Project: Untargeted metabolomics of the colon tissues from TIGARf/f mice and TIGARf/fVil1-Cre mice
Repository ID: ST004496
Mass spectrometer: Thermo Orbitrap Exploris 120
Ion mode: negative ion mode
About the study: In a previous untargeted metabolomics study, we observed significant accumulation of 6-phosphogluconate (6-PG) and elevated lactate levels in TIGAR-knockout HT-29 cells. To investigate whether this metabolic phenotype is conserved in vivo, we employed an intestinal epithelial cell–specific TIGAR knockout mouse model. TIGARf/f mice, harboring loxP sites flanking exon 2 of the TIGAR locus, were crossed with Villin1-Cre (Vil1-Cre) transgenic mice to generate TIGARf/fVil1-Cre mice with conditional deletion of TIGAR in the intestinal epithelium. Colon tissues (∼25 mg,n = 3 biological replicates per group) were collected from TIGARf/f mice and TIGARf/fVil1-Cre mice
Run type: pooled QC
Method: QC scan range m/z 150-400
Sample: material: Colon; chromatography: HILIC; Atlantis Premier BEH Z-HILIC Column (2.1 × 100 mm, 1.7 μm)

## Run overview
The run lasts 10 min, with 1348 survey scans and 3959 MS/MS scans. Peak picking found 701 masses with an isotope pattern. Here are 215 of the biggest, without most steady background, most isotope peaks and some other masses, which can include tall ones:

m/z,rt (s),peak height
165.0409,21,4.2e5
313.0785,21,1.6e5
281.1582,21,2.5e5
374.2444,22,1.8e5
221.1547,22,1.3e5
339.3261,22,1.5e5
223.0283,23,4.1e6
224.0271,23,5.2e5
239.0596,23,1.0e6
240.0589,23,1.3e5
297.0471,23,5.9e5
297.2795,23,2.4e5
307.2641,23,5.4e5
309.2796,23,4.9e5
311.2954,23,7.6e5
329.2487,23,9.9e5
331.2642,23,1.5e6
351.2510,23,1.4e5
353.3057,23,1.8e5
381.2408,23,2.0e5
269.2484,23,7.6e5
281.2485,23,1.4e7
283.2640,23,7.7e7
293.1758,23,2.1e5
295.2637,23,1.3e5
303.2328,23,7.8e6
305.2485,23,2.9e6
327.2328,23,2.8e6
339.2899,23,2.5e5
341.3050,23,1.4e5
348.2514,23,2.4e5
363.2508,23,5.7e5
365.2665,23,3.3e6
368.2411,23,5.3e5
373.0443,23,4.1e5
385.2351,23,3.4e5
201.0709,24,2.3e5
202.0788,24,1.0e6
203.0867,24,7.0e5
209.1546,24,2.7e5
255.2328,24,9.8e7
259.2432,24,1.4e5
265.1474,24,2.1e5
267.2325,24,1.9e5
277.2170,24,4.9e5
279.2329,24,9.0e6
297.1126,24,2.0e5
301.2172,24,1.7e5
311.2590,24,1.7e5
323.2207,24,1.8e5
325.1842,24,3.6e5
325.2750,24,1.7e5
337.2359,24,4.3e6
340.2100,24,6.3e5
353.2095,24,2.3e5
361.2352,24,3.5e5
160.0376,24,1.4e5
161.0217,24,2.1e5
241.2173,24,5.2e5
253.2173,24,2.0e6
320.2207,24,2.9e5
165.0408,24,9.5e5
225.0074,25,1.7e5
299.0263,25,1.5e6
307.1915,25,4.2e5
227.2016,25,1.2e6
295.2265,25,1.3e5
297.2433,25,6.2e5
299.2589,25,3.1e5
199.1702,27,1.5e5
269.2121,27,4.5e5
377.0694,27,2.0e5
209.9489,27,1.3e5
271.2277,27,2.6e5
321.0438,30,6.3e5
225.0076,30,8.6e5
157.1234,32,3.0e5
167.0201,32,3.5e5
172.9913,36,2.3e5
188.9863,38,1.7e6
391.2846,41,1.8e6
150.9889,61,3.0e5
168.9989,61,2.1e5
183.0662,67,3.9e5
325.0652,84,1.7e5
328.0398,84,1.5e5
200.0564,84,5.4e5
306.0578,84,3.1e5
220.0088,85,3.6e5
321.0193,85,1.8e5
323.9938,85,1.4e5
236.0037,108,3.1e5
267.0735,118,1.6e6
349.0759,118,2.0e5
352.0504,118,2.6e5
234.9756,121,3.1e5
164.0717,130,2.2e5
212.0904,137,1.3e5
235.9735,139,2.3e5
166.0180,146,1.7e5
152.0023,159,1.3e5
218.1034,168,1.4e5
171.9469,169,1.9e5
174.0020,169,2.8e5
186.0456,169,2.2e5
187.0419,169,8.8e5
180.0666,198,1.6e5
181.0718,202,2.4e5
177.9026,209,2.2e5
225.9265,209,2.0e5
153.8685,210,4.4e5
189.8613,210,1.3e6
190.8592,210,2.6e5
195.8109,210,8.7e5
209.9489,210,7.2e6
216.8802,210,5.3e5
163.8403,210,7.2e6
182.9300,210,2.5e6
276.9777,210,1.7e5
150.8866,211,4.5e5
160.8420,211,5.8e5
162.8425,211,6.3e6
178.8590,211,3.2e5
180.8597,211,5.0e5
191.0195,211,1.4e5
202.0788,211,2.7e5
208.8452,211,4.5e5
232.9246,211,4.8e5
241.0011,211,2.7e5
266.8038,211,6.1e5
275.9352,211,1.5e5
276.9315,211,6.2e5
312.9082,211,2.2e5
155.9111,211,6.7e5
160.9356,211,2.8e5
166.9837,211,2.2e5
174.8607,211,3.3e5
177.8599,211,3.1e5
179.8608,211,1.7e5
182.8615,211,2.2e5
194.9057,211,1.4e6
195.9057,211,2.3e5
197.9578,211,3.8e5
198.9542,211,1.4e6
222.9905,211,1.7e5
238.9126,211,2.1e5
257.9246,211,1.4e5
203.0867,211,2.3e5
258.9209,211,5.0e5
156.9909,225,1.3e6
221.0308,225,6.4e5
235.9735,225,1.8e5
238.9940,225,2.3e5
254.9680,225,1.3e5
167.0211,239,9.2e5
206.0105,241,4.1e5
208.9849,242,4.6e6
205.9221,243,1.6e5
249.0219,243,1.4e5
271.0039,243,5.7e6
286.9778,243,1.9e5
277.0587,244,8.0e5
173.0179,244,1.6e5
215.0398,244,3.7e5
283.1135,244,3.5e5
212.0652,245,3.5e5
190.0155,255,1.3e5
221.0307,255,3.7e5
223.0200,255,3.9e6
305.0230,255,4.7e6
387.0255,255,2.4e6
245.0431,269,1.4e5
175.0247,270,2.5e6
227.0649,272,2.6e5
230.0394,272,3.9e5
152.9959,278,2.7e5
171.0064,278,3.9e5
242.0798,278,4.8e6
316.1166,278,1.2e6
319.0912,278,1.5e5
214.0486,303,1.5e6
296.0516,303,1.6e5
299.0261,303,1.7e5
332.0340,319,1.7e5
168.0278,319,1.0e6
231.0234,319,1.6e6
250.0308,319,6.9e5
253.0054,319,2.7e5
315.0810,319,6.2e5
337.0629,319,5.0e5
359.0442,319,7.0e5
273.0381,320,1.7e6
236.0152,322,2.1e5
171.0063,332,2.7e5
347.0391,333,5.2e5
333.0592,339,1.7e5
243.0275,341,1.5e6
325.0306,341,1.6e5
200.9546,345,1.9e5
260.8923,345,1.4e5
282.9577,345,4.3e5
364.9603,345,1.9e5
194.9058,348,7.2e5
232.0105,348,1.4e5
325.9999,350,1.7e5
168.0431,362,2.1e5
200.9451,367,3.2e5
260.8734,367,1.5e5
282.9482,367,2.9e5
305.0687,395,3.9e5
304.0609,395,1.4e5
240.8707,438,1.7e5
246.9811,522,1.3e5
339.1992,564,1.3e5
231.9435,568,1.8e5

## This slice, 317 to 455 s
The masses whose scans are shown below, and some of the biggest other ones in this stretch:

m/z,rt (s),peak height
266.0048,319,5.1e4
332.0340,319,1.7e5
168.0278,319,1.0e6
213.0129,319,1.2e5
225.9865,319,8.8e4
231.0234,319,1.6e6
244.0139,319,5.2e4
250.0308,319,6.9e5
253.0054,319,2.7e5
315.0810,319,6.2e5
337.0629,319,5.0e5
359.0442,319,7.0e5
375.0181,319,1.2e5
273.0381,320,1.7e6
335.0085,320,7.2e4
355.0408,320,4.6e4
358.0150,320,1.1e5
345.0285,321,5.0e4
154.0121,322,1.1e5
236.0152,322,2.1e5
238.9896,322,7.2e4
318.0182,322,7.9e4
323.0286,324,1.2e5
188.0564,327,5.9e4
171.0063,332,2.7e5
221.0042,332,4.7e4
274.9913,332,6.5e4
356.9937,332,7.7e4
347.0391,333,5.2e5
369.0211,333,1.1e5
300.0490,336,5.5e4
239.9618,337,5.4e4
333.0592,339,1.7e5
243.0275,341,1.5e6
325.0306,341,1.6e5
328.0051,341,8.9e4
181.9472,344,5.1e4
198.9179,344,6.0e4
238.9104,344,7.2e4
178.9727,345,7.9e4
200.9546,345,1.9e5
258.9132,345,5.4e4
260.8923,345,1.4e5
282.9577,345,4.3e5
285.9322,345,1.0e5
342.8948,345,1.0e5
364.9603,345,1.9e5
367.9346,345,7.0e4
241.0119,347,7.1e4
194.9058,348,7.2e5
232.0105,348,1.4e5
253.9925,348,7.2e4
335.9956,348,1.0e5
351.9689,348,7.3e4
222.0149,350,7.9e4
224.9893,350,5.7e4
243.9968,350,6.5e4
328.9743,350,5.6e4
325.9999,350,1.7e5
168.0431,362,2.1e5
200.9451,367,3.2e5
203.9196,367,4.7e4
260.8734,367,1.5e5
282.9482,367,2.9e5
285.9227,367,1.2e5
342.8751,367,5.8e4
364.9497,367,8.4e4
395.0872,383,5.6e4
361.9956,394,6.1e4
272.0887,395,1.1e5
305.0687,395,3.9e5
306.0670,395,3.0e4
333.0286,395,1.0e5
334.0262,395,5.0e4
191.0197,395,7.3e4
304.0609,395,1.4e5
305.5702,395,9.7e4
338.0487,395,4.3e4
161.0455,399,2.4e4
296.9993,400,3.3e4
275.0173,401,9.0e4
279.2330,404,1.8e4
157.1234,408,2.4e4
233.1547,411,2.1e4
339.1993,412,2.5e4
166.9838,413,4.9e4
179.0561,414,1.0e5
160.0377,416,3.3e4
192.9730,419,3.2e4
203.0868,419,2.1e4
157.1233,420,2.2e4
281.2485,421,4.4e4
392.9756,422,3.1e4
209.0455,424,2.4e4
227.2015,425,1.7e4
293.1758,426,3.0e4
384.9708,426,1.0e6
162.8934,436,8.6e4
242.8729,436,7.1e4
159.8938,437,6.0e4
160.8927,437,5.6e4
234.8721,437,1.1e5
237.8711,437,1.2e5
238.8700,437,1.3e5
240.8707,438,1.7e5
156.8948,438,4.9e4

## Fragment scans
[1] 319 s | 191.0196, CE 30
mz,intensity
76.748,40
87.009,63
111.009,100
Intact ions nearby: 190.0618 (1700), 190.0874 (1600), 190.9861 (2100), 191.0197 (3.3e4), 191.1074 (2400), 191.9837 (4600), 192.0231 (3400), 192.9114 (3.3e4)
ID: Likely Citric acid, O=C(O)CC(O)(CC(=O)O)C(=O)O (C6H8O7, [M-H]-). Confidence 0.82. Class: Carboxylic acids and derivatives. This scan alone may not settle the call.
Chance of each structure for C6H8O7 [M-H]-:
  Citric acid, O=C(O)CC(O)(CC(=O)O)C(=O)O (0.82)
  something else (0.18)
Fragment ions:
  111.009 C5H3O3- loss of CH4O4
  87.009 C3H3O3-

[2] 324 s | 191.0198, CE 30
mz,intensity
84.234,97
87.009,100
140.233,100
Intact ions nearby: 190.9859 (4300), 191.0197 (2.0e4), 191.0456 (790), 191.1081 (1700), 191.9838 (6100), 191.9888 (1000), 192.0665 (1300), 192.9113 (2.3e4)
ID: The ion is C6H7O7-. This scan alone may not settle the call. Some main peaks are unassigned, so the spectrum may be mixed.

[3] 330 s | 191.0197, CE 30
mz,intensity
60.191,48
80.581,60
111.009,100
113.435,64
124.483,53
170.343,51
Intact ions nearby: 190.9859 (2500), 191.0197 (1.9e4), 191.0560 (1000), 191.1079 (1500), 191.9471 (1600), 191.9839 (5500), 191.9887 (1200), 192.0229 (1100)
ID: The ion is C6H7O7-. This scan alone may not settle the call. Some main peaks are unassigned, so the spectrum may be mixed.

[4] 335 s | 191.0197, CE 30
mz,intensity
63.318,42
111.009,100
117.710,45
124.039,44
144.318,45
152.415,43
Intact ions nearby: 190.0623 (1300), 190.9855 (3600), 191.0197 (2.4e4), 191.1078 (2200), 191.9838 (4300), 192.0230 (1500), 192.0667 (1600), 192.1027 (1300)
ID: The ion is C6H7O7-. This scan alone may not settle the call. Some main peaks are unassigned, so the spectrum may be mixed.

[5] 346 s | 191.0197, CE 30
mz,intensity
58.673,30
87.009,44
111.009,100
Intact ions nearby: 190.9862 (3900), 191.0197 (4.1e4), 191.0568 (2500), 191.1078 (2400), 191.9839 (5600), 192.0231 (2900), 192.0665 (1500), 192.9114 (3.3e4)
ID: Likely Citric acid, O=C(O)CC(O)(CC(=O)O)C(=O)O or a close isomer (C6H8O7, [M-H]-). This scan alone may not settle the call. Confidence 0.75.
Chance of each structure for C6H8O7 [M-H]-:
  Citric acid, O=C(O)CC(O)(CC(=O)O)C(=O)O (0.44)
  2-(dioxiran-3-ylmethyl)-2-hydroxybutanedioic acid, O=C(O)CC(O)(CC1OO1)C(=O)O (0.10)
  2-(1-hydroperoxyethenyl)-2-hydroxybutanedioic acid, C=C(OO)C(O)(CC(=O)O)C(=O)O (0.04)
  something else (0.42)
Fragment ions:
  111.009 C5H3O3- loss of CH4O4
  87.009 C3H3O3-

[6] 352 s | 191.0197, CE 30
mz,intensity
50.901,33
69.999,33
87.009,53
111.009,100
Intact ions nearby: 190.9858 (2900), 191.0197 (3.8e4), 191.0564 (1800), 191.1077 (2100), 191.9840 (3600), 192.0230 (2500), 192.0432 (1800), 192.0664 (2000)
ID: Likely Citric acid, O=C(O)CC(O)(CC(=O)O)C(=O)O or a close isomer (C6H8O7, [M-H]-). Confidence 0.80.
Chance of each structure for C6H8O7 [M-H]-:
  Citric acid, O=C(O)CC(O)(CC(=O)O)C(=O)O (0.49)
  2-(dioxiran-3-ylmethyl)-2-hydroxybutanedioic acid, O=C(O)CC(O)(CC1OO1)C(=O)O (0.15)
  Glucaro-1,4-lactone, O=C1OC(C(O)C(=O)O)C(O)C1O (0.05)
  something else (0.31)
Fragment ions:
  111.009 C5H3O3- loss of CH4O4
  87.009 C3H3O3-

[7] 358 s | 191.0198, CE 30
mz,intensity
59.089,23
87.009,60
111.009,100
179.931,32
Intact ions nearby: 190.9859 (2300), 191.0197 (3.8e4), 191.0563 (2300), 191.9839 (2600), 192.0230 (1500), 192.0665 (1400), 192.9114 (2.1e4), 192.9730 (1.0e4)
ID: Likely Citric acid, O=C(O)CC(O)(CC(=O)O)C(=O)O or a close isomer (C6H8O7, [M-H]-). Confidence 0.82.
Chance of each structure for C6H8O7 [M-H]-:
  Citric acid, O=C(O)CC(O)(CC(=O)O)C(=O)O (0.49)
  2-(dioxiran-3-ylmethyl)-2-hydroxybutanedioic acid, O=C(O)CC(O)(CC1OO1)C(=O)O (0.09)
  2-(1-hydroperoxyethenyl)-2-hydroxybutanedioic acid, C=C(OO)C(O)(CC(=O)O)C(=O)O (0.04)
  something else (0.38)
Fragment ions:
  111.009 C5H3O3- loss of CH4O4
  87.009 C3H3O3-

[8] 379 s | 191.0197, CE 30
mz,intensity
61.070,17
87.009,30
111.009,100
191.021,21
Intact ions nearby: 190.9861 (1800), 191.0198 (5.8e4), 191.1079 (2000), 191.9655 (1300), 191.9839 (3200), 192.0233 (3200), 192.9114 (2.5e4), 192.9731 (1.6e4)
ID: [M-H]- of C6H8O7; a weak lead is Citric acid, O=C(O)CC(O)(CC(=O)O)C(=O)O or something close to it. Confidence 0.53.
Chance of each structure for C6H8O7 [M-H]-:
  Citric acid, O=C(O)CC(O)(CC(=O)O)C(=O)O (0.37)
  Glucaro-1,4-lactone, O=C1OC(C(O)C(=O)O)C(O)C1O (0.10)
  4,5-dehydro-glucuronic acid, O=C(O)C1=C(O)C(O)C(O)C(O)O1 (0.06)
  something else (0.47)
Fragment ions:
  191.021 C6H7O7- precursor
  111.009 C5H3O3- loss of CH4O4
  87.009 C3H3O3-

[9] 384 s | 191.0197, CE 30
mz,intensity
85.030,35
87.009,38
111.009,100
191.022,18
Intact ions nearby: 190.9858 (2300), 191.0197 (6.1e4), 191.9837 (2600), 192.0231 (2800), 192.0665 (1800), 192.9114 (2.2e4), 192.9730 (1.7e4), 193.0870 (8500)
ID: Likely Citric acid, O=C(O)CC(O)(CC(=O)O)C(=O)O (C6H8O7, [M-H]-). Confidence 0.87.
Chance of each structure for C6H8O7 [M-H]-:
  Citric acid, O=C(O)CC(O)(CC(=O)O)C(=O)O (0.87)
  something else (0.13)
Fragment ions:
  191.022 C6H7O7- precursor
  111.009 C5H3O3- loss of CH4O4
  87.009 C3H3O3-
  85.030 C4H5O2-

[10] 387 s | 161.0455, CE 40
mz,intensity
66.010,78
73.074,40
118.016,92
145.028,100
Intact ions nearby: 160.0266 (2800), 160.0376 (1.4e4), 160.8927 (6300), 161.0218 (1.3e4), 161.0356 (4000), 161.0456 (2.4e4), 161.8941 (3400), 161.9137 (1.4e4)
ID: The ion is C6H9O5-. This ion alone may not settle the call. The spectrum may be mixed.

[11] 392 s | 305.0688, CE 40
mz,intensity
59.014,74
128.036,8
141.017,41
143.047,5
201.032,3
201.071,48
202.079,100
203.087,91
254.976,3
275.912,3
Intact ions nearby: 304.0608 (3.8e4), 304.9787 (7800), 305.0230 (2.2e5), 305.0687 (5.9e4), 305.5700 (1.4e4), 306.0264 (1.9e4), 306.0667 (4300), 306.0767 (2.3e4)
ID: Reads as multiply charged ion. This ion alone may not settle the call. Confidence 0.90. The spectrum may be mixed.

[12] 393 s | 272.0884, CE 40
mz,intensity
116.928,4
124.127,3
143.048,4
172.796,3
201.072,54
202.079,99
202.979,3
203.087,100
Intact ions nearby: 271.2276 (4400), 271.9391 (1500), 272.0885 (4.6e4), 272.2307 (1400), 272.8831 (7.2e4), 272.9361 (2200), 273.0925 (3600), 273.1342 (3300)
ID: Best ion formula, uncertain: C10H14N3O6-. This spectrum alone may not be enough to confirm it. Some main peaks are unassigned, so the spectrum may be mixed.

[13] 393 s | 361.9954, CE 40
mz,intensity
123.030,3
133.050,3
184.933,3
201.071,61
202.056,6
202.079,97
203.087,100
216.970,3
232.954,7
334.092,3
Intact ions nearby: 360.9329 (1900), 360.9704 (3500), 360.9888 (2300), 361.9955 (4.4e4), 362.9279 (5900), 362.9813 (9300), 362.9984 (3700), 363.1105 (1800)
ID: Reads as inorganic or metal-containing ion. Confidence 0.80.

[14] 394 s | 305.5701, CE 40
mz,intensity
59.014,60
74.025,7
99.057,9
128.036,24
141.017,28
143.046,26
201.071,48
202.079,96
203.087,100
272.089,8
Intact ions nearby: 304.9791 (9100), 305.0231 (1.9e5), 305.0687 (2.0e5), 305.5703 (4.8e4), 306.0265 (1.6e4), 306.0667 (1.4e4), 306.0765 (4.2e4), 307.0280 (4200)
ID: No formula scored well. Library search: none. The spectrum may be mixed.

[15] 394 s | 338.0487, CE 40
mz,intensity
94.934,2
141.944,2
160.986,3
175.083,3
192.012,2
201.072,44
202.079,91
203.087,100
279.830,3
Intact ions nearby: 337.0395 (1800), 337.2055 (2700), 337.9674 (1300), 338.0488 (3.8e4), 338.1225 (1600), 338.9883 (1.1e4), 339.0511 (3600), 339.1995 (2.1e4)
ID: Probably not a sample metabolite as such: copper adduct ion, CuC12H21NO4S-. Confidence 0.55.

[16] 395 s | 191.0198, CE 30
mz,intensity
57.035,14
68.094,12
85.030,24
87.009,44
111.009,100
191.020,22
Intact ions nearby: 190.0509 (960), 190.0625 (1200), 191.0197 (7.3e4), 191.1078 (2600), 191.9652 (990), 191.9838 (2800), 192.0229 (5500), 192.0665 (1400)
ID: Likely Citric acid, O=C(O)CC(O)(CC(=O)O)C(=O)O (C6H8O7, [M-H]-). Confidence 0.80.
Chance of each structure for C6H8O7 [M-H]-:
  Citric acid, O=C(O)CC(O)(CC(=O)O)C(=O)O (0.80)
  2-(dioxiran-3-ylmethyl)-2-hydroxybutanedioic acid, O=C(O)CC(O)(CC1OO1)C(=O)O (0.06)
  2-[(3R)-3,5,5-trihydroxy-2-oxooxolan-3-yl]acetic acid, O=C(O)CC1(O)CC(O)(O)OC1=O (0.05)
  something else (0.09)
Fragment ions:
  191.020 C6H7O7- precursor
  111.009 C5H3O3- loss of CH4O4
  87.009 C3H3O3-
  85.030 C4H5O2-
  57.035 C3H5O-

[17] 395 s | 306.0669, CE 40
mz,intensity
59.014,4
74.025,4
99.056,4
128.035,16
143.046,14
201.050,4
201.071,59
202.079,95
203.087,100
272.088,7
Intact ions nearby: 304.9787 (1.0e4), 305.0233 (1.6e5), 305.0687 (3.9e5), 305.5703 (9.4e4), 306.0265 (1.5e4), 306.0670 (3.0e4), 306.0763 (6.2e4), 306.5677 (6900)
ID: Reads as multiply charged ion. This ion alone may not settle the call. Confidence 0.90. The spectrum may be mixed.

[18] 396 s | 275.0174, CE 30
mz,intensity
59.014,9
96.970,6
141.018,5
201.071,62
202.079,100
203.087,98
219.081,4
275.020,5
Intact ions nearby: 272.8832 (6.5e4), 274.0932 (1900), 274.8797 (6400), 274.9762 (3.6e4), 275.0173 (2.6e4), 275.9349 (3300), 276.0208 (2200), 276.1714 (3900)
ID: The ion is C6H12O10P-. Some main peaks are unassigned, so the spectrum may be mixed. The spectrum may be mixed.

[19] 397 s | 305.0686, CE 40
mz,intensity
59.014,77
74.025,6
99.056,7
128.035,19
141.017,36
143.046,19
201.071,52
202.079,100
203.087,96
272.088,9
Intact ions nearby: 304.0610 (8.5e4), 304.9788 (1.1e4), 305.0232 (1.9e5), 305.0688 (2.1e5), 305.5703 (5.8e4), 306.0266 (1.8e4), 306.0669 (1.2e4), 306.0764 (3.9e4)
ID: Reads as multiply charged ion. This ion alone may not settle the call. Confidence 0.90. The spectrum may be mixed.

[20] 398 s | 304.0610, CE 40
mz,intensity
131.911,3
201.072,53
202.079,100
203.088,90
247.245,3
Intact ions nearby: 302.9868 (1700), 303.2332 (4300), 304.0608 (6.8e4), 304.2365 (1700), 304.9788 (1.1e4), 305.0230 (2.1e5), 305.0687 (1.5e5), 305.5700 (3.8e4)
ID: Candidate ion formulas, none certain: C16H12F2NOS- 0.34. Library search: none.

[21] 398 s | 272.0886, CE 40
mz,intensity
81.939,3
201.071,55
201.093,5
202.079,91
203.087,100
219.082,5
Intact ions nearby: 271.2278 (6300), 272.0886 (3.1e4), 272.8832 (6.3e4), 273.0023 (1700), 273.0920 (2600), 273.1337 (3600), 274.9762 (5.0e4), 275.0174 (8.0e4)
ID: Best ion formula, uncertain: C10H14N3O6-. This spectrum alone may not be enough to confirm it. Some main peaks are unassigned, so the spectrum may be mixed.

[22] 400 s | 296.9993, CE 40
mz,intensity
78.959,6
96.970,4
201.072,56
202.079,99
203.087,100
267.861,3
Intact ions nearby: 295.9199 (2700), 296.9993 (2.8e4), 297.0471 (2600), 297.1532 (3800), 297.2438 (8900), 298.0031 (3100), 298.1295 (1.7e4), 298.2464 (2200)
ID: The ion is C6H11NaO10P-. This ion alone may not settle the call. Some main peaks are unassigned, so the spectrum may be mixed.

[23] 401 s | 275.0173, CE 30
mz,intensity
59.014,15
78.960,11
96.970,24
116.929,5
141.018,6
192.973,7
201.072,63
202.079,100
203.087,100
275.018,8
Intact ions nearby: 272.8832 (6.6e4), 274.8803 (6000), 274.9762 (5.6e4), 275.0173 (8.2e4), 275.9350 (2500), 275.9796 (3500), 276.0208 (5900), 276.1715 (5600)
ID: The ion is C6H12O10P-. Some main peaks are unassigned, so the spectrum may be mixed.

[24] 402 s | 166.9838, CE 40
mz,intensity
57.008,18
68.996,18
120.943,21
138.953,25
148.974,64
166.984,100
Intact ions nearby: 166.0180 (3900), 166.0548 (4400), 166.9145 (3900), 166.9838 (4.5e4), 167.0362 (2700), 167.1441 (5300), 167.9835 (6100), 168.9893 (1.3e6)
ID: Reads as inorganic or metal-containing ion. Confidence 0.65.

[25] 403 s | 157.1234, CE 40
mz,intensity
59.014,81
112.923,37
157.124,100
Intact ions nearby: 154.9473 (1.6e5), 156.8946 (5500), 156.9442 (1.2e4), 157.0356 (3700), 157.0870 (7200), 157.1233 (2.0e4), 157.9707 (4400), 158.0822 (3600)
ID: Likely formula C9H18O2 ([M-H]-, ion C9H17O2-). Confidence 0.98.
Chance of each structure for C9H18O2 [M-H]-:
  3-ethyl-3,4-dimethylpentanoic acid, CCC(C)(CC(=O)O)C(C)C (0.04)
  3,5,5-trimethyl-hexanoic acid, CC(CC(=O)O)CC(C)(C)C (0.04)
  Heptyl acetate, CCCCCCCOC(C)=O (0.04)
  something else (0.88)
Fragment ions:
  157.124 C9H17O2- precursor
  59.014 C2H3O2- loss of C7H14

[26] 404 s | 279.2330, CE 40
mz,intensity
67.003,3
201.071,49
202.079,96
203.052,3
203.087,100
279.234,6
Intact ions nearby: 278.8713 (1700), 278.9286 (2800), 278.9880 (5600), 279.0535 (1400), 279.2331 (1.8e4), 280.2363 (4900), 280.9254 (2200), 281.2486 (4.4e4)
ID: Best ion formula, uncertain: C18H31O2-. Some main peaks are unassigned, so the spectrum may be mixed.

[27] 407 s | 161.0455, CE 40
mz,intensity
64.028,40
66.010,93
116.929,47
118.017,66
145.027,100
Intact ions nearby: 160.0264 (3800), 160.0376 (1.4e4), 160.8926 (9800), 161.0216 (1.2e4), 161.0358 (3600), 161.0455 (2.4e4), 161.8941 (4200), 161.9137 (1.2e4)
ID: The ion is C6H9O5-. This ion alone may not settle the call. The spectrum may be mixed.

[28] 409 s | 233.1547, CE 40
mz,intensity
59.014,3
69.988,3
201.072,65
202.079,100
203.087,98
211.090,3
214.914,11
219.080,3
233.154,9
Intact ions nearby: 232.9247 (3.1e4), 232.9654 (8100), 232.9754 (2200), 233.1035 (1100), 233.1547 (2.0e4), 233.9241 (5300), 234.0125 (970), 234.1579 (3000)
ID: Best ion formula, uncertain: C15H21O2-. Some main peaks are unassigned, so the spectrum may be mixed. The spectrum may be mixed.

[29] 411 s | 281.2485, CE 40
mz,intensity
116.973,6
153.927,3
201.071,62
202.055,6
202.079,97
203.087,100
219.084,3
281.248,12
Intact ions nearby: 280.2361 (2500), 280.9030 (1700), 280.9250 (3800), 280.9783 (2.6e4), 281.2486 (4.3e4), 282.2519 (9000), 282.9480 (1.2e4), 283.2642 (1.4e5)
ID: The ion is C18H33O2-. Some main peaks are unassigned, so the spectrum may be mixed.

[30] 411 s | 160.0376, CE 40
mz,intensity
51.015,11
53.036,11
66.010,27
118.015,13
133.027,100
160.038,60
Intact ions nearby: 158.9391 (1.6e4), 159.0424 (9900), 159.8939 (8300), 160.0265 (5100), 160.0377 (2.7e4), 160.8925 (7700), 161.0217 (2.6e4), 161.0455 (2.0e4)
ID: Likely formula C5H3N7 ([M-H]-, ion C5H2N7-). Confidence 0.98.
Chance of each structure for C5H3N7 [M-H]-:
  N#CNc1nc(N)nc(C#N)n1 (in silico) (0.13)
  [4-(cyanoamino)-1,3,5-triazin-2-yl]cyanamide, N#CNc1ncnc(NC#N)n1 (0.06)
  N#Cc1nnc2ncnn2c1N (0.04)
  N#Cc1nc(-n2cnnc2)n[nH]1 (in silico) (0.03)
  something else (0.74)

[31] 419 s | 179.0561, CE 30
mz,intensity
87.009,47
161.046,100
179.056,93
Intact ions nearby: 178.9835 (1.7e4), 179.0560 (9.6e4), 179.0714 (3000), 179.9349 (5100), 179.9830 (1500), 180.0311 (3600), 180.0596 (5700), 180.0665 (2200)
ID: Likely formula C6H12O6 ([M-H]-, ion C6H11O6-). This scan alone may not settle the call. Confidence 0.81.
Chance of each structure for C6H12O6 [M-H]-:
  myo-Inositol, OC1C(O)C(O)C(O)C(O)C1O (0.33)
  something else (0.67)
Fragment ions:
  179.056 C6H11O6- precursor
  161.046 C6H9O5- loss of H2O
  87.009 C3H3O3- loss of C3H8O3

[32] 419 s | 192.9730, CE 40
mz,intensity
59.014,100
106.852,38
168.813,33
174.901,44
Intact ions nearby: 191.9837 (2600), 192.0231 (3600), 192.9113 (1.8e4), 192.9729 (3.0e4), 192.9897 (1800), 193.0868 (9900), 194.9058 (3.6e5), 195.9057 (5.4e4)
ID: Reads as inorganic or metal-containing ion. Confidence 0.65. The spectrum may be mixed.

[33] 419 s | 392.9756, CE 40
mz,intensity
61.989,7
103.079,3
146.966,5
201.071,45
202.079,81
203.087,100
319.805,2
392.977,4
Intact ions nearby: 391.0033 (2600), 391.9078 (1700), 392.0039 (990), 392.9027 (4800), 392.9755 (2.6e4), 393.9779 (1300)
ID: Candidate ion formulas, none certain: C18H11Cl2O4S- 0.14. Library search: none.

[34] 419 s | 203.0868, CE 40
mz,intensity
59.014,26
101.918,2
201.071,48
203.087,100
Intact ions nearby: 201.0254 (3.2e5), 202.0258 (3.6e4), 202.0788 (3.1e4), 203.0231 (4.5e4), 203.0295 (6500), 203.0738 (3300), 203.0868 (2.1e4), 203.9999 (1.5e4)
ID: Best ion formula, uncertain: C16H11-. The spectrum may be mixed.

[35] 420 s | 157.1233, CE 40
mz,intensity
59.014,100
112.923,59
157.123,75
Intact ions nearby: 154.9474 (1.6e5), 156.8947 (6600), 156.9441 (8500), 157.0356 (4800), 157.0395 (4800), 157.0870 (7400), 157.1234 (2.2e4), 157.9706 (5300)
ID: Likely formula C9H18O2 ([M-H]-, ion C9H17O2-). Confidence 0.98.
Chance of each structure for C9H18O2 [M-H]-:
  3-ethyl-3,4-dimethylpentanoic acid, CCC(C)(CC(=O)O)C(C)C (0.04)
  3,5,5-trimethyl-hexanoic acid, CC(CC(=O)O)CC(C)(C)C (0.04)
  Heptyl acetate, CCCCCCCOC(C)=O (0.04)
  something else (0.88)
Fragment ions:
  157.123 C9H17O2- precursor
  59.014 C2H3O2- loss of C7H14

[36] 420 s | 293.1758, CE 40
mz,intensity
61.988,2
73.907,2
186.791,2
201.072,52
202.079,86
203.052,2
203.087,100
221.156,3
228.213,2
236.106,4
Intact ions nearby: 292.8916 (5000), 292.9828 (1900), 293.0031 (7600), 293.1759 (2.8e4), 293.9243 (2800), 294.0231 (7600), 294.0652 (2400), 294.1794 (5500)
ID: Best ion formula, uncertain: C17H25O4-. Some main peaks are unassigned, so the spectrum may be mixed.

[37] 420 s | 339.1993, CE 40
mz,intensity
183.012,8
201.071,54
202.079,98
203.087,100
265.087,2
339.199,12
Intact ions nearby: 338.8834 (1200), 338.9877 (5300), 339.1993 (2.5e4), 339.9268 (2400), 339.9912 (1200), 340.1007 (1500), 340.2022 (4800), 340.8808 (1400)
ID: Candidate ion formulas, none certain: C20H24FN4- 0.09. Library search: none.

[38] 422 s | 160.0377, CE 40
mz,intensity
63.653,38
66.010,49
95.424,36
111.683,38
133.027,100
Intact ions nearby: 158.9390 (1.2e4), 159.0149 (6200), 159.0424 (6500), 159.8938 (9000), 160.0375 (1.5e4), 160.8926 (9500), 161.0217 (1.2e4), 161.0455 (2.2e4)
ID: Likely formula C5H3N7 ([M-H]-, ion C5H2N7-). Confidence 0.99. The spectrum may be mixed.
Chance of each structure for C5H3N7 [M-H]-:
  N#CNc1nc(N)nc(C#N)n1 (in silico) (0.13)
  [4-(cyanoamino)-1,3,5-triazin-2-yl]cyanamide, N#CNc1ncnc(NC#N)n1 (0.06)
  N#Cc1nnc2ncnn2c1N (0.04)
  N#Cc1nc(-n2cnnc2)n[nH]1 (in silico) (0.03)
  something else (0.74)

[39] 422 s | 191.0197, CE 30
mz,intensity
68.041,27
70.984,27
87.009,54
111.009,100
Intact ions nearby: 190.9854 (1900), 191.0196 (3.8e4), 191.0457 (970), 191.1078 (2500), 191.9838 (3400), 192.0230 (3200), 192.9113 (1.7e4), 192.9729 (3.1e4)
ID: Likely Citric acid, O=C(O)CC(O)(CC(=O)O)C(=O)O or a close isomer (C6H8O7, [M-H]-). Confidence 0.84.
Chance of each structure for C6H8O7 [M-H]-:
  Citric acid, O=C(O)CC(O)(CC(=O)O)C(=O)O (0.49)
  2-(dioxiran-3-ylmethyl)-2-hydroxybutanedioic acid, O=C(O)CC(O)(CC1OO1)C(=O)O (0.10)
  4,5-dehydro-glucuronic acid, O=C(O)C1=C(O)C(O)C(O)C(O)O1 (0.05)
  something else (0.36)
Fragment ions:
  111.009 C5H3O3- loss of CH4O4
  87.009 C3H3O3-

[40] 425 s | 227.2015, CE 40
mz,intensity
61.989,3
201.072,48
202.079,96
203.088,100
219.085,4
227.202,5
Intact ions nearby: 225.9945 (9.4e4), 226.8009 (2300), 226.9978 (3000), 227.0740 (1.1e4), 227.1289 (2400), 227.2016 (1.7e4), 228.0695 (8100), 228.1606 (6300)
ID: The ion is C14H27O2-. Some main peaks are unassigned, so the spectrum may be mixed. The spectrum may be mixed.

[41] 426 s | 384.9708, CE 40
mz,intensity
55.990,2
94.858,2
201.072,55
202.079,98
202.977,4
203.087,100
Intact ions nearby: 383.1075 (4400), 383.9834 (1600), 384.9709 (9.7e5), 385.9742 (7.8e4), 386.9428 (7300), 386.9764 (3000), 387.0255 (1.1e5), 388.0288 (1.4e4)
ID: Candidate ion formulas, none certain: C16H11Cl2O5S- 0.17. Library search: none.

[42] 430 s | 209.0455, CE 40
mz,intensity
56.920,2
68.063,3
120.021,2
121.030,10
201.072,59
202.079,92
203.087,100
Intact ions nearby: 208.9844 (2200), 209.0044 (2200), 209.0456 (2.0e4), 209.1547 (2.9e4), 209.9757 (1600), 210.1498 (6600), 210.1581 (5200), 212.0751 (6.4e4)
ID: Best ion formula, uncertain: C10H9O5-. Some main peaks are unassigned, so the spectrum may be mixed. The spectrum may be mixed.

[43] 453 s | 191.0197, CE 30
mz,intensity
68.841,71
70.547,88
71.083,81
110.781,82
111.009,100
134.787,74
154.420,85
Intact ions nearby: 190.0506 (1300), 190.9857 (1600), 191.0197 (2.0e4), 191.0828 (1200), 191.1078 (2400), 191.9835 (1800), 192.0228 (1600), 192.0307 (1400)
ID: The ion is C6H7O7-. This scan alone may not settle the call. Some main peaks are unassigned, so the spectrum may be mixed.

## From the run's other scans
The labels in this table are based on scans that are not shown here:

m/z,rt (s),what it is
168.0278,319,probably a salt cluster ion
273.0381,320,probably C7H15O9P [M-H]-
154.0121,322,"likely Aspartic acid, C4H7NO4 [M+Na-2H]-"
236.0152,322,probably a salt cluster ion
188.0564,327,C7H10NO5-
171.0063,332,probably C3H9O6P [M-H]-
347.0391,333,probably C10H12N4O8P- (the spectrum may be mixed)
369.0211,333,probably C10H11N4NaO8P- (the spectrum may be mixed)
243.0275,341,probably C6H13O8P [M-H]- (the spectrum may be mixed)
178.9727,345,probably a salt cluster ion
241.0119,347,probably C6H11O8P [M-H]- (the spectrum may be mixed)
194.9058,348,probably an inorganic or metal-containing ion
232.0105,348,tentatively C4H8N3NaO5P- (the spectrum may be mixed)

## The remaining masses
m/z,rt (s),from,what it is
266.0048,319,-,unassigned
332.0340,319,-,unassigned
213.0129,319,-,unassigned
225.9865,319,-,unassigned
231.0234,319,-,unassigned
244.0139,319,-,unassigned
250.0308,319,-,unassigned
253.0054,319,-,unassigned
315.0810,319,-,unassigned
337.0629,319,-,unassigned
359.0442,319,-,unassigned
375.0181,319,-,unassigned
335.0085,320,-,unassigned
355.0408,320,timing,probably [M-H+CH3COONa]- of the molecule that gives 273.0381 (C7H15O9P)
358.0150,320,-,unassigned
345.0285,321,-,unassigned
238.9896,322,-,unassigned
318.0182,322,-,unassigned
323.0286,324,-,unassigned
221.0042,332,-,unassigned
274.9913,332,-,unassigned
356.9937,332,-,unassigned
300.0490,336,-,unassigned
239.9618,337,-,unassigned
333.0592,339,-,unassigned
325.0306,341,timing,probably [M-H+CH3COONa]- of the molecule that gives 243.0275 (C6H13O8P)
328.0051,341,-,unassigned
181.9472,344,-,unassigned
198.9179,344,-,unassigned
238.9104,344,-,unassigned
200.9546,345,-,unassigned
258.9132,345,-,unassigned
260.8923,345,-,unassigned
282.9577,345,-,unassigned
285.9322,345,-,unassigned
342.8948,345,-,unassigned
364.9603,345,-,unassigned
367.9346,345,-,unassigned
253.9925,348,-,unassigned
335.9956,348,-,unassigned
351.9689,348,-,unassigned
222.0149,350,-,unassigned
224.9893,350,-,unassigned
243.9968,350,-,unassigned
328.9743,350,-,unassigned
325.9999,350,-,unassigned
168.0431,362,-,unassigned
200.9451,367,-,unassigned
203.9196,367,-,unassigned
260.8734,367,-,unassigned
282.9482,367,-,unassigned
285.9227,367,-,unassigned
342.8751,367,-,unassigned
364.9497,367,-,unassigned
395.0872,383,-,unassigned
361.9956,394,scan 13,probably an inorganic or metal-containing ion
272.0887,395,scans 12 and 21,tentatively C10H14N3O6- (the spectrum may be mixed)
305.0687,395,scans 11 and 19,probably a multiply charged ion
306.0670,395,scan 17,probably a multiply charged ion
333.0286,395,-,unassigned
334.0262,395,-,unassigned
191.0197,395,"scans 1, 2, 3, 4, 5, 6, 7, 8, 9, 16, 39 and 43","likely Citric acid, C6H8O7 [M-H]-"
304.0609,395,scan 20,unassigned
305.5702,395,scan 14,unassigned
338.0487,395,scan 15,probably a copper adduct ion
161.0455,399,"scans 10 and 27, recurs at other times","probably C6H9O5- (the spectrum may be mixed) (perhaps background, or a peak's tail)"
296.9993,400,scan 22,probably C6H11NaO10P- (the spectrum may be mixed)
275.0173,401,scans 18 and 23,probably C6H12O10P- (the spectrum may be mixed)
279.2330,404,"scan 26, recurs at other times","tentatively C18H31O2- (the spectrum may be mixed) (perhaps background, or a peak's tail)"
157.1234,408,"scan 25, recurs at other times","probably C9H18O2 [M-H]- (perhaps background, or a peak's tail)"
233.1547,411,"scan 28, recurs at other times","tentatively C15H21O2- (the spectrum may be mixed) (perhaps background, or a peak's tail)"
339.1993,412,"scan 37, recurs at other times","unassigned (perhaps background, or a peak's tail)"
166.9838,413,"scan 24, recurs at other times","probably an inorganic or metal-containing ion (perhaps background, or a peak's tail)"
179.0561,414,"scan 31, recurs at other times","probably C6H12O6 [M-H]- (perhaps background, or a peak's tail)"
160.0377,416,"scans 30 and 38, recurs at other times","probably C5H3N7 [M-H]- (perhaps background, or a peak's tail)"
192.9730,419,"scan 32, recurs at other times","probably an inorganic or metal-containing ion (perhaps background, or a peak's tail)"
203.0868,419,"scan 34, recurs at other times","tentatively C16H11- (the spectrum may be mixed) (perhaps background, or a peak's tail)"
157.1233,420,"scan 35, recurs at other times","probably C9H18O2 [M-H]- (perhaps background, or a peak's tail)"
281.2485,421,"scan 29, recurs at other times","probably C18H33O2- (the spectrum may be mixed) (perhaps background, or a peak's tail)"
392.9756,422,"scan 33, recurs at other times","unassigned (perhaps background, or a peak's tail)"
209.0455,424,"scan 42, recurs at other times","tentatively C10H9O5- (the spectrum may be mixed) (perhaps background, or a peak's tail)"
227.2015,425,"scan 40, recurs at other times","probably C14H27O2- (the spectrum may be mixed) (perhaps background, or a peak's tail)"
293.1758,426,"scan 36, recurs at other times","tentatively C17H25O4- (the spectrum may be mixed) (perhaps background, or a peak's tail)"
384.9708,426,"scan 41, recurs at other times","unassigned (perhaps background, or a peak's tail)"
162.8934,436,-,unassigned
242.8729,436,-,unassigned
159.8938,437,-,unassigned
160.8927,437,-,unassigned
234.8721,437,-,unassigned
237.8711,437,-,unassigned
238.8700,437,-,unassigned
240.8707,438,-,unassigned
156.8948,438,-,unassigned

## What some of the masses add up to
- At 320 s, 2 masses probably come from one molecule, C7H15O9P: 273.0381 [M-H]- and 355.0408 [M-H+CH3COONa]-.
- At 341 s, 2 masses probably come from one molecule, C6H13O8P: 243.0275 [M-H]- and 325.0306 [M-H+CH3COONa]-.